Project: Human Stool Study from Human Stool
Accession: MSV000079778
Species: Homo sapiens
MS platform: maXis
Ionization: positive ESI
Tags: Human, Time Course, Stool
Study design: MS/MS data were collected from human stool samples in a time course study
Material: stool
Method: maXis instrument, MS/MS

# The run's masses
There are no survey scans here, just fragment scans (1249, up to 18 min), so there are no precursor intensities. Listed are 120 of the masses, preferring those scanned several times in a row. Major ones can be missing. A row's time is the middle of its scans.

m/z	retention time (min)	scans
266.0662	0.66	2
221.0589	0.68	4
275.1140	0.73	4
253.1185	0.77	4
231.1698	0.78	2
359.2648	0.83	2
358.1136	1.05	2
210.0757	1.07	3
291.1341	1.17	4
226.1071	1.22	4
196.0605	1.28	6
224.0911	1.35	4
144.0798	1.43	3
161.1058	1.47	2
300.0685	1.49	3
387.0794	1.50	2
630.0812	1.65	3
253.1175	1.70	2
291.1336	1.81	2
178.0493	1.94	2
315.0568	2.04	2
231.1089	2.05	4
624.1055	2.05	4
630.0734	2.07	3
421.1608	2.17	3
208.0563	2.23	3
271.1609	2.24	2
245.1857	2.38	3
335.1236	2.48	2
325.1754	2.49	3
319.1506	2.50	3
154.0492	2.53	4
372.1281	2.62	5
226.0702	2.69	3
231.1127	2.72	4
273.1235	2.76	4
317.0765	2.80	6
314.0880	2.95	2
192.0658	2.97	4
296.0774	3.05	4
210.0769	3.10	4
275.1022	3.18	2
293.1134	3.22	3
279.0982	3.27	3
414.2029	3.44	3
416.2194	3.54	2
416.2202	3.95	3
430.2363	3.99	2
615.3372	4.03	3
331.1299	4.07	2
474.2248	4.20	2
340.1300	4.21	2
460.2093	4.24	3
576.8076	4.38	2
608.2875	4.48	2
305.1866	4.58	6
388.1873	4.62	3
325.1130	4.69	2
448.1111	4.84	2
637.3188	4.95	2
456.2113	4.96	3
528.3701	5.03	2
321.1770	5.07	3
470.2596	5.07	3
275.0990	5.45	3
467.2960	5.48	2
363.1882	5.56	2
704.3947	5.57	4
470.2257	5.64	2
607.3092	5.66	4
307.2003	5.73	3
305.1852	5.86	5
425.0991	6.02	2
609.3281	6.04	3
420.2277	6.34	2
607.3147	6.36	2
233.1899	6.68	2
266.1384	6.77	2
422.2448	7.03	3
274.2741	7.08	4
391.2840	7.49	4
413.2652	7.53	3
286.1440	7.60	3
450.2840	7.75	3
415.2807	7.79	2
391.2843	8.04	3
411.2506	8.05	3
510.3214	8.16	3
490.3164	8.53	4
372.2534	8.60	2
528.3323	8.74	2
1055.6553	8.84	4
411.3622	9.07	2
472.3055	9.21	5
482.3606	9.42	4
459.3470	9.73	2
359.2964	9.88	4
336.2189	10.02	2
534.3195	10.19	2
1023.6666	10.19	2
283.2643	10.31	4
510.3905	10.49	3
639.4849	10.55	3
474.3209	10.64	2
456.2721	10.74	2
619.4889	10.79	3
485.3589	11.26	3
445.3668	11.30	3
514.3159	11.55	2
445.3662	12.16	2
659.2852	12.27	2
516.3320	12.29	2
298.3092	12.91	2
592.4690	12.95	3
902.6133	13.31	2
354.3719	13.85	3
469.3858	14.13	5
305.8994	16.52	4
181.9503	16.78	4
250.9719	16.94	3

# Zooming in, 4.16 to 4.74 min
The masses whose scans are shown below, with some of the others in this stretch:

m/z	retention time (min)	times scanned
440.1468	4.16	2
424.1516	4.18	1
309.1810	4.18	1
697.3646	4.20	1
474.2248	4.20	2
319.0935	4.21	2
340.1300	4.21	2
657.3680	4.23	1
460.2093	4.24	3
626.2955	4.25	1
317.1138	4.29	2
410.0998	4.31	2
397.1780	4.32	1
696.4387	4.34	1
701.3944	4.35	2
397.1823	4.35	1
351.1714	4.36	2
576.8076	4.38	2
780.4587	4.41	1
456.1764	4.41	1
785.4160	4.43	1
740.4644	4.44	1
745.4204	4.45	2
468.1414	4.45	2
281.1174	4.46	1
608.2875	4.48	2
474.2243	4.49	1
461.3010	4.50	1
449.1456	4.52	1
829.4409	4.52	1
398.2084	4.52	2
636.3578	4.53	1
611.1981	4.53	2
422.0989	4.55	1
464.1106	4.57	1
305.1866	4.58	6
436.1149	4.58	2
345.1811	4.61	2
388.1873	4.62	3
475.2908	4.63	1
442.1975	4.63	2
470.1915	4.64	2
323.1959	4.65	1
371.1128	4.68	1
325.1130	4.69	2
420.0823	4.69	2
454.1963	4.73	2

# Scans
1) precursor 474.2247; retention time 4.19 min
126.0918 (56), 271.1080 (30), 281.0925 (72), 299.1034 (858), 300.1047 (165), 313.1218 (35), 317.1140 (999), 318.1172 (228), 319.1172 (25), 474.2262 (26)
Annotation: Composition C24H32N3O7+; not identified further. Confidence 0.96.
Annotated peaks: 474.2262 C24H32N3O7+ (precursor); 126.0918 C7H12NO+

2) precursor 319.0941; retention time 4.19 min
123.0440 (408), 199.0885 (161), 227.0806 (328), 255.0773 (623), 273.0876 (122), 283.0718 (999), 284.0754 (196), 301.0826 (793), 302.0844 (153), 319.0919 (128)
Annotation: Ion C15H15N2O6+, likely [M+H]+ of C15H14N2O6; structure open. Confidence 0.95.
Annotated peaks: 319.0919 C15H15N2O6+ (precursor); 301.0826 C15H13N2O5+ (H2O lost); 283.0718 C15H11N2O4+ (2 H2O lost); 273.0876 C14H13N2O4+ (CH2O2 lost); 255.0773 C14H11N2O3+ (CH2O2 + H2O lost); 227.0806 C13H11N2O2+ (C2H4O4 lost); 123.0440 C7H7O2+

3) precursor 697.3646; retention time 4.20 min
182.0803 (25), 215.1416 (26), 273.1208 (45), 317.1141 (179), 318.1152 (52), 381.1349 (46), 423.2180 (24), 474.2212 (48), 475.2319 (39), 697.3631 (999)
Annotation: Ion C30H58NaO16+, likely [M+Na]+ of C30H58O16; structure open. Another ion of the same compound would help confirm this. Confidence 0.73.
Annotated peaks: 697.3631 C30H58NaO16+ (precursor); 475.2319 C19H39O13+

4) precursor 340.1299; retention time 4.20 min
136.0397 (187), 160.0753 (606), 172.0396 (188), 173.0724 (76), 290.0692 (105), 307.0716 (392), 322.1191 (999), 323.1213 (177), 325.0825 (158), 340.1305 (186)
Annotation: Tentative composition C18H18N3O4+. Confidence 0.54.
Annotated peaks: 340.1305 C18H18N3O4+ (precursor); 322.1191 C18H16N3O3+ (H2O lost); 173.0724 C10H9N2O+; 172.0396 C10H6NO2+; 160.0753 C10H10NO+; 136.0397 C7H6NO2+

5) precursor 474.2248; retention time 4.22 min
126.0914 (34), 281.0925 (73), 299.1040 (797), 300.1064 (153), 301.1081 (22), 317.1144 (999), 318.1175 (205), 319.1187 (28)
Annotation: Composition C24H32N3O7+; not identified further. Confidence 0.96.

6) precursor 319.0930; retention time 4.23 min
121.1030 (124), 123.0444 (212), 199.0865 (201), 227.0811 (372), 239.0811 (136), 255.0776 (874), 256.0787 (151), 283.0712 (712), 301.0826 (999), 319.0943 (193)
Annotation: Ion C15H15N2O6+, likely [M+H]+ of C15H14N2O6; structure open. Confidence 0.95.
Annotated peaks: 319.0943 C15H15N2O6+ (precursor); 301.0826 C15H13N2O5+ (H2O lost); 283.0712 C15H11N2O4+ (2 H2O lost); 255.0776 C14H11N2O3+ (CH2O2 + H2O lost); 239.0811 C14H11N2O2+ (CH4O4 lost); 227.0811 C13H11N2O2+ (C2H4O4 lost); 199.0865 C12H11N2O+; 123.0444 C7H7O2+

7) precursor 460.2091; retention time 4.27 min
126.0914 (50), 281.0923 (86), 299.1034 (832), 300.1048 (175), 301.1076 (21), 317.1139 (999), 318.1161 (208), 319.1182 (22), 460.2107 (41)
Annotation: Tentative composition C23H30N3O7+. Confidence 0.73.
Annotated peaks: 460.2107 C23H30N3O7+ (precursor); 126.0914 C7H12NO+

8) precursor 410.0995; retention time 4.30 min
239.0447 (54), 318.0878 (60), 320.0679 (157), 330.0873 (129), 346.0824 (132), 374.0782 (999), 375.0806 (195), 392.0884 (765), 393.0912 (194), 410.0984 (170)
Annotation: Ion C20H16N3O7+, likely [M+H]+ of C20H15N3O7; structure open. Confidence 0.97.
Annotated peaks: 410.0984 C20H16N3O7+ (precursor); 392.0884 C20H14N3O6+ (H2O lost); 374.0782 C20H12N3O5+ (2 H2O lost); 346.0824 C19H12N3O4+ (CH2O2 + H2O lost); 330.0873 C19H12N3O3+ (CH4O4 lost); 320.0679 C17H10N3O4+ (C3H6O3 lost); 318.0878 C18H12N3O3+ (C2H4O4 lost); 239.0447 C13H7N2O3+

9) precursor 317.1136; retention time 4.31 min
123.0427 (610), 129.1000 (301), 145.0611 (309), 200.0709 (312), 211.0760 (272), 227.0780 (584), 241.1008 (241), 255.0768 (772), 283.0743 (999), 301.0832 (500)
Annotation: Tentative composition C16H17N2O5+. A better scan would help confirm this. Confidence 0.71.
Annotated peaks: 301.0832 C15H13N2O5+ (CH4 lost); 255.0768 C14H11N2O3+ (C2H6O2 lost); 211.0760 C14H11O2+; 200.0709 C12H10NO2+; 145.0611 C5H9N2O3+; 123.0427 C7H7O2+

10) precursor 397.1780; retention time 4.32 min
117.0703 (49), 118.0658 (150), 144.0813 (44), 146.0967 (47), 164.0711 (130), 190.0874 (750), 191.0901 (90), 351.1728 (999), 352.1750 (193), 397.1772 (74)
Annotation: Level 3: C22H24N2O5 | [M+H]+ | Benazeprilat or isomer | O=C(O)CN1C(=O)C(NC(CCc2ccccc2)C(=O)O)CCc2ccccc21.
Annotated peaks: 397.1772 C22H25N2O5+ (precursor); 351.1728 C21H23N2O3+ (CH2O2 lost); 190.0874 C11H12NO2+; 164.0711 C9H10NO2+; 146.0967 C10H12N+; 144.0813 C10H10N+; 118.0658 C8H8N+; 117.0703 C9H9+

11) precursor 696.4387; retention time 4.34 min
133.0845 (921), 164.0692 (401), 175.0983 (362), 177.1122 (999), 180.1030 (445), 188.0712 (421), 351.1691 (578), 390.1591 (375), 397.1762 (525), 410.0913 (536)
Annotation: Tentative composition C30H66NO16+. Confidence 0.58.
Annotated peaks: 188.0712 C11H10NO2+; 180.1030 C10H14NO2+; 177.1122 C8H17O4+; 164.0692 C9H10NO2+; 133.0845 C6H13O3+

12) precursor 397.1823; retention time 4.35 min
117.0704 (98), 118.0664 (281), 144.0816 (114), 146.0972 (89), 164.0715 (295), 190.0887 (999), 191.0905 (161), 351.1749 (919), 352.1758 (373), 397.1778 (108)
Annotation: Mass differences fit CH2O2 to 351.1749. Tentative formulas, best first: C16H33N2O5S2+, score 0.24.

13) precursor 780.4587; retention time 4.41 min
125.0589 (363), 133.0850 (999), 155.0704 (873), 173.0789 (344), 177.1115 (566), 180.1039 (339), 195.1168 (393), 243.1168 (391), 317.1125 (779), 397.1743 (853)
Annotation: Unknown.

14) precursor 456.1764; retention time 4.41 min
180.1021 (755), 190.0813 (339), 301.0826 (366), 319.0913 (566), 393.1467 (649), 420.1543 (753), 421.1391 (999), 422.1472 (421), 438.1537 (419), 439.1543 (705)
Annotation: Tentative composition C23H26N3O7+. Confidence 0.57.
Annotated peaks: 421.1391 C23H21N2O6+ (H2O + NH3 lost); 420.1543 C23H22N3O5+ (2 H2O lost); 393.1467 C22H21N2O5+ (CH5NO2 lost); 319.0913 C15H15N2O6+; 190.0813 C6H12N3O4+; 180.1021 C10H14NO2+
Chance of each structure for C23H25N3O7 [M+H]+: 19% CN(C)c1ccc(O)c2c(O)c3c(cc12)CC1C(N(C)C)C(=O)C(C(N)=O)=C(O)C1(O)C3=O; 6% NC(=O)C1=C(O)C2=C(O)C3=C(O)c4c(O)ccc(N5CCOCC5)c4CC3CC2C(N)C1=O; 3% NC(=O)C1=C(O)C2(O)C(=O)C3=C(O)c4c(O)ccc(N5CCCC5)c4CC3CC2C(N)C1=O; 72% other

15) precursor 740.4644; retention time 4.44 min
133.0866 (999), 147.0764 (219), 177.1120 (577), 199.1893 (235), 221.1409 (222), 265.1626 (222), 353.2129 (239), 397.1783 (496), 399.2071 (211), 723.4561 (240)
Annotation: Tentative composition C32H70NO17+. A better scan would help confirm this. Confidence 0.76.
Annotated peaks: 265.1626 C12H25O6+; 177.1120 C8H17O4+; 133.0866 C6H13O3+

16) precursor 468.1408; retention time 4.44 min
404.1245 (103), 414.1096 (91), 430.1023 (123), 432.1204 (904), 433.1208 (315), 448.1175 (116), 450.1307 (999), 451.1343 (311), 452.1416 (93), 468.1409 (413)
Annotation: Mass differences fit H2O to 450.1307, 2 H2O to 432.1204, CH2O2 + H2O to 404.1245. Tentative formulas, best first: C23H22N3O8+, score 0.71. Top candidate: [M+H]+ of C23H21N3O8. Assuming C23H22N3O8+: fragment formulas: 450.1307 C23H20N3O7+, 432.1204 C23H18N3O6+, 414.1096 C23H16N3O5+, 404.1245 C22H18N3O5+.

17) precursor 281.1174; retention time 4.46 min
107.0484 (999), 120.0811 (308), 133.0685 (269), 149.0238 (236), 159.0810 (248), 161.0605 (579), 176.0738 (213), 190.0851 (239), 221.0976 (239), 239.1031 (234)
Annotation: Mass differences fit C2H4O2 to 221.0976.

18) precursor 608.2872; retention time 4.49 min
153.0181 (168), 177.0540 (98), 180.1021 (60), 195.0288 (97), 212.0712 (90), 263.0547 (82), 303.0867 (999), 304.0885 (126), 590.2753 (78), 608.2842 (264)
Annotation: Tentative formulas, best first: C34H42NO9+, score 0.35.

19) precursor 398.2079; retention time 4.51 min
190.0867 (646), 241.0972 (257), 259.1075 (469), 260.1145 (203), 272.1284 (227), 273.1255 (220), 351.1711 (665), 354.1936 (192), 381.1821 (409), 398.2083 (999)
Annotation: Tentative composition C22H28N3O4+. A better scan would help confirm this. Confidence 0.80.
Annotated peaks: 398.2083 C22H28N3O4+ (precursor); 381.1821 C22H25N2O4+ (NH3 lost); 351.1711 C21H23N2O3+ (CH5NO lost); 272.1284 C16H18NO3+; 259.1075 C14H15N2O3+; 241.0972 C14H13N2O2+; 190.0867 C11H12NO2+

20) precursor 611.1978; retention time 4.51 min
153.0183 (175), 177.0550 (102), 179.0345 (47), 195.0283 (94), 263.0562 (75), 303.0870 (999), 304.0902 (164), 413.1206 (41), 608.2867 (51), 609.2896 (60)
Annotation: [M+H]+ of C28H34O15; a weak lead is Hesperidin, COc1ccc(C2CC(=O)c3c(O)cc(OC4OC(COC5OC(C)C(O)C(O)C5O)C(O)C(O)C4O)cc3O2)cc1O or something close to it. Confidence 0.50.
Annotated peaks: 413.1206 C22H21O8+; 303.0870 C16H15O6+; 263.0562 C13H11O6+; 195.0283 C9H7O5+; 179.0345 C9H7O4+; 177.0550 C10H9O3+; 153.0183 C7H5O4+

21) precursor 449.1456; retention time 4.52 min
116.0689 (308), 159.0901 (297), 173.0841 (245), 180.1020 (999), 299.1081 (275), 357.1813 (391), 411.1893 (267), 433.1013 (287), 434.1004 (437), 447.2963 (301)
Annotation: Fragments with one fitting formula: 116.0689 C5H10NO2+.

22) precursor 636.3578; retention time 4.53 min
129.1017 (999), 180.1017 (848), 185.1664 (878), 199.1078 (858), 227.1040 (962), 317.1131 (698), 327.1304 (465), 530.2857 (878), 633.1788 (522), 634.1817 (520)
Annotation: Ion C31H50N5O9+, likely [M+H]+ of C31H49N5O9; structure open. A better scan would help confirm this. Confidence 0.81.
Annotated peaks: 199.1078 C9H15N2O3+; 185.1664 C10H21N2O+; 180.1017 C10H14NO2+; 129.1017 C6H13N2O+

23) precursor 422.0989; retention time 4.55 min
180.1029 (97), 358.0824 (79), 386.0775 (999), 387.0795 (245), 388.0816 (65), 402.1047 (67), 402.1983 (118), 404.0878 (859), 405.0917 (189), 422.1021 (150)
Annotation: Tentative composition C21H16N3O7+. Confidence 0.66.
Annotated peaks: 422.1021 C21H16N3O7+ (precursor); 404.0878 C21H14N3O6+ (H2O lost); 386.0775 C21H12N3O5+ (2 H2O lost); 358.0824 C20H12N3O4+ (CH2O2 + H2O lost)

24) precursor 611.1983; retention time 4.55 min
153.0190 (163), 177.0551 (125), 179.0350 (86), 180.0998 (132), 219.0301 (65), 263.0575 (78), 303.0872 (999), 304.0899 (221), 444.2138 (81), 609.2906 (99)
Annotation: Neohesperidin, COc1ccc(C2CC(=O)c3c(O)cc(OC4OC(CO)C(O)C(O)C4OC4OC(C)C(O)C(O)C4O)cc3O2)cc1O or a close isomer (C28H34O15, [M+H]+). Confidence 0.92.
Annotated peaks: 303.0872 C16H15O6+; 263.0575 C6H15O11+; 219.0301 C11H7O5+; 179.0350 C9H7O4+; 177.0551 C10H9O3+; 153.0190 C7H5O4+

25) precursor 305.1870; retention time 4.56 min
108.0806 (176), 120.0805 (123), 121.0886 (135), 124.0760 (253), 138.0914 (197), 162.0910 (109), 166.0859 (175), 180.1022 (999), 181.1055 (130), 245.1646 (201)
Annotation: Composition C17H25N2O3+; not identified further. Confidence 0.98.
Annotated peaks: 245.1646 C15H21N2O+ (C2H4O2 lost); 180.1022 C10H14NO2+; 166.0859 C9H12NO2+; 162.0910 C10H12NO+; 138.0914 C8H12NO+; 124.0760 C7H10NO+; 120.0805 C8H10N+; 108.0806 C7H10N+

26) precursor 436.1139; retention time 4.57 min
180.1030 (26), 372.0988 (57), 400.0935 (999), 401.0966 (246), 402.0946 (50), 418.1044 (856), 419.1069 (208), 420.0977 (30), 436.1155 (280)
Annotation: Mass differences fit H2O to 418.1044, 2 H2O to 400.0935.

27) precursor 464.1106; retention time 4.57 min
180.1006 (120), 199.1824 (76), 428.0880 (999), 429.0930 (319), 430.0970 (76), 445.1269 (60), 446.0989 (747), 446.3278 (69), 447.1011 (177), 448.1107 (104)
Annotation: Tentative composition C22H23ClNO8+. Confidence 0.57.
Annotated peaks: 446.0989 C22H21ClNO7+ (H2O lost); 428.0880 C22H19ClNO6+ (2 H2O lost); 180.1006 C10H14NO2+

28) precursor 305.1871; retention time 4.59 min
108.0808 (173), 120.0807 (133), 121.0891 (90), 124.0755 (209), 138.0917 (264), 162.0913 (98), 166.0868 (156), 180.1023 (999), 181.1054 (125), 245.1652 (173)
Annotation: Composition C17H25N2O3+; not identified further. Confidence 0.98.
Annotated peaks: 245.1652 C15H21N2O+ (C2H4O2 lost); 180.1023 C10H14NO2+; 166.0868 C9H12NO2+; 162.0913 C10H12NO+; 138.0917 C8H12NO+; 124.0755 C7H10NO+; 120.0807 C8H10N+; 108.0808 C7H10N+

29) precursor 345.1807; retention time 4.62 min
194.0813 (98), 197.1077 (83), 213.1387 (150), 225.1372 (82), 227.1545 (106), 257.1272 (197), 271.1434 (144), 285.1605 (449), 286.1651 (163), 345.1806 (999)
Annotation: [M+H]+ of C19H24N2O4; best candidate, uncertain: CC1=NC(=Cc2[nH]c(C)c(CCC(=O)O)c2C)C(C)=C1CCC(=O)O. Confidence 0.54.
Annotated peaks: 345.1806 C19H25N2O4+ (precursor); 285.1605 C17H21N2O2+ (C2H4O2 lost); 271.1434 C16H19N2O2+ (C3H6O2 lost); 257.1272 C15H17N2O2+ (C4H8O2 lost); 227.1545 C15H19N2+; 225.1372 C15H17N2+; 213.1387 C14H17N2+; 197.1077 C13H13N2+; 194.0813 C10H12NO3+
Chance of each structure for C19H24N2O4 [M+H]+: 54% CC1=NC(=Cc2[nH]c(C)c(CCC(=O)O)c2C)C(C)=C1CCC(=O)O; 3% CC1=NC(=Cc2[nH]c(C)c(CCC(=O)O)c2C)C(CCC(=O)O)=C1C (in silico); 43% other

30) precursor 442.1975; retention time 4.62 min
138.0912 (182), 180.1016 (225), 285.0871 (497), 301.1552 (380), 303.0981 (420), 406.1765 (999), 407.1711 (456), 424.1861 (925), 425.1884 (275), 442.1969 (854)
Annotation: Ion C23H28N3O6+, likely [M+H]+ of C23H27N3O6; structure open. Confidence 0.85.
Annotated peaks: 442.1969 C23H28N3O6+ (precursor); 424.1861 C23H26N3O5+ (H2O lost); 406.1765 C23H24N3O4+ (2 H2O lost); 180.1016 C10H14NO2+; 138.0912 C8H12NO+

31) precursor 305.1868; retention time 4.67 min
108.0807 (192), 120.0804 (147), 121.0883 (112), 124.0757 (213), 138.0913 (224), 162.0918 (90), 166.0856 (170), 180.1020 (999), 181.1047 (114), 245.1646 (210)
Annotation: Composition C17H25N2O3+; not identified further. Confidence 0.98.
Annotated peaks: 245.1646 C15H21N2O+ (C2H4O2 lost); 180.1020 C10H14NO2+; 166.0856 C9H12NO2+; 162.0918 C10H12NO+; 138.0913 C8H12NO+; 124.0757 C7H10NO+; 120.0804 C8H10N+; 108.0807 C7H10N+

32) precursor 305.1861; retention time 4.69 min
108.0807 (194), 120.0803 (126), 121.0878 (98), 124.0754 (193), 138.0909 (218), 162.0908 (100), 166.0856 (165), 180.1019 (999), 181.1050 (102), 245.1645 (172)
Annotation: Composition C17H25N2O3+; not identified further. Confidence 0.98.
Annotated peaks: 245.1645 C15H21N2O+ (C2H4O2 lost); 180.1019 C10H14NO2+; 166.0856 C9H12NO2+; 162.0908 C10H12NO+; 138.0909 C8H12NO+; 124.0754 C7H10NO+; 120.0803 C8H10N+; 108.0807 C7H10N+

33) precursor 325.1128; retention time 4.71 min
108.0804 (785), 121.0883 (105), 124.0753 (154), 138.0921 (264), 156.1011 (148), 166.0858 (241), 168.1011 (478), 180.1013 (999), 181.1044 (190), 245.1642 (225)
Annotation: Composition C12H21O10+; not identified further. A better scan would help confirm this. Much of the strong signal is not assigned to this ion.

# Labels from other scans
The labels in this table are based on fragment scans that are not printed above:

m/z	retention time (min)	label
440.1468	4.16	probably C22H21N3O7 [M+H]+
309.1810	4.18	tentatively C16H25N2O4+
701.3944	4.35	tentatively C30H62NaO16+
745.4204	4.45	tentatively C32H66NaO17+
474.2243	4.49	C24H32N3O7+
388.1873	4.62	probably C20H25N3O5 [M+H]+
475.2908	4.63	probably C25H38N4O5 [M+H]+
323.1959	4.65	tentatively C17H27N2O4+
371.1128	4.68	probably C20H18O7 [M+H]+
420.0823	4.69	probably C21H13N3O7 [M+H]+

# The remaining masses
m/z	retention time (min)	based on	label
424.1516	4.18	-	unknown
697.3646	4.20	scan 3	probably C30H58O16 [M+Na]+
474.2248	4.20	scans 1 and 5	C24H32N3O7+
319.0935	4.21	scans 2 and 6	probably C15H14N2O6 [M+H]+
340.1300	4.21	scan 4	tentatively C18H18N3O4+
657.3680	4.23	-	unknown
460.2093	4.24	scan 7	tentatively C23H30N3O7+
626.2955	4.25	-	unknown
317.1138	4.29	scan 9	tentatively C16H17N2O5+
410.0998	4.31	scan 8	probably C20H15N3O7 [M+H]+
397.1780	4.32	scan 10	tentatively Benazeprilat or an isomer, C22H24N2O5 [M+H]+
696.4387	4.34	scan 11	tentatively C30H66NO16+
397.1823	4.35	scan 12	unknown
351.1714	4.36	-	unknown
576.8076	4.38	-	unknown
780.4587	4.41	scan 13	unknown
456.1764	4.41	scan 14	tentatively C23H26N3O7+
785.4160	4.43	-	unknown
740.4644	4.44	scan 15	tentatively C32H70NO17+
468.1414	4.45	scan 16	unknown
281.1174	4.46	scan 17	unknown
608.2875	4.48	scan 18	unknown
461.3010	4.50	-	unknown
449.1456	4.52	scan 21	unknown
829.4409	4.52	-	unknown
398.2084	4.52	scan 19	tentatively C22H28N3O4+
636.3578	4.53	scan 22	probably C31H49N5O9 [M+H]+
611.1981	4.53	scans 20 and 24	Neohesperidin or an isomer, C28H34O15 [M+H]+
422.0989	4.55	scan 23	tentatively C21H16N3O7+
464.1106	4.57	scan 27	tentatively C22H23ClNO8+
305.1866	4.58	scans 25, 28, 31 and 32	C17H25N2O3+
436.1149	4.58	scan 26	unknown
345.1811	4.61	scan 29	tentatively CC1=NC(=Cc2[nH]c(C)c(CCC(=O)O)c2C)C(C)=C1CCC(=O)O, C19H24N2O4 [M+H]+
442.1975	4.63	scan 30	probably C23H27N3O6 [M+H]+
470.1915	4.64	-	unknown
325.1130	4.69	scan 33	probably C12H21O10+ (the spectrum may be mixed)
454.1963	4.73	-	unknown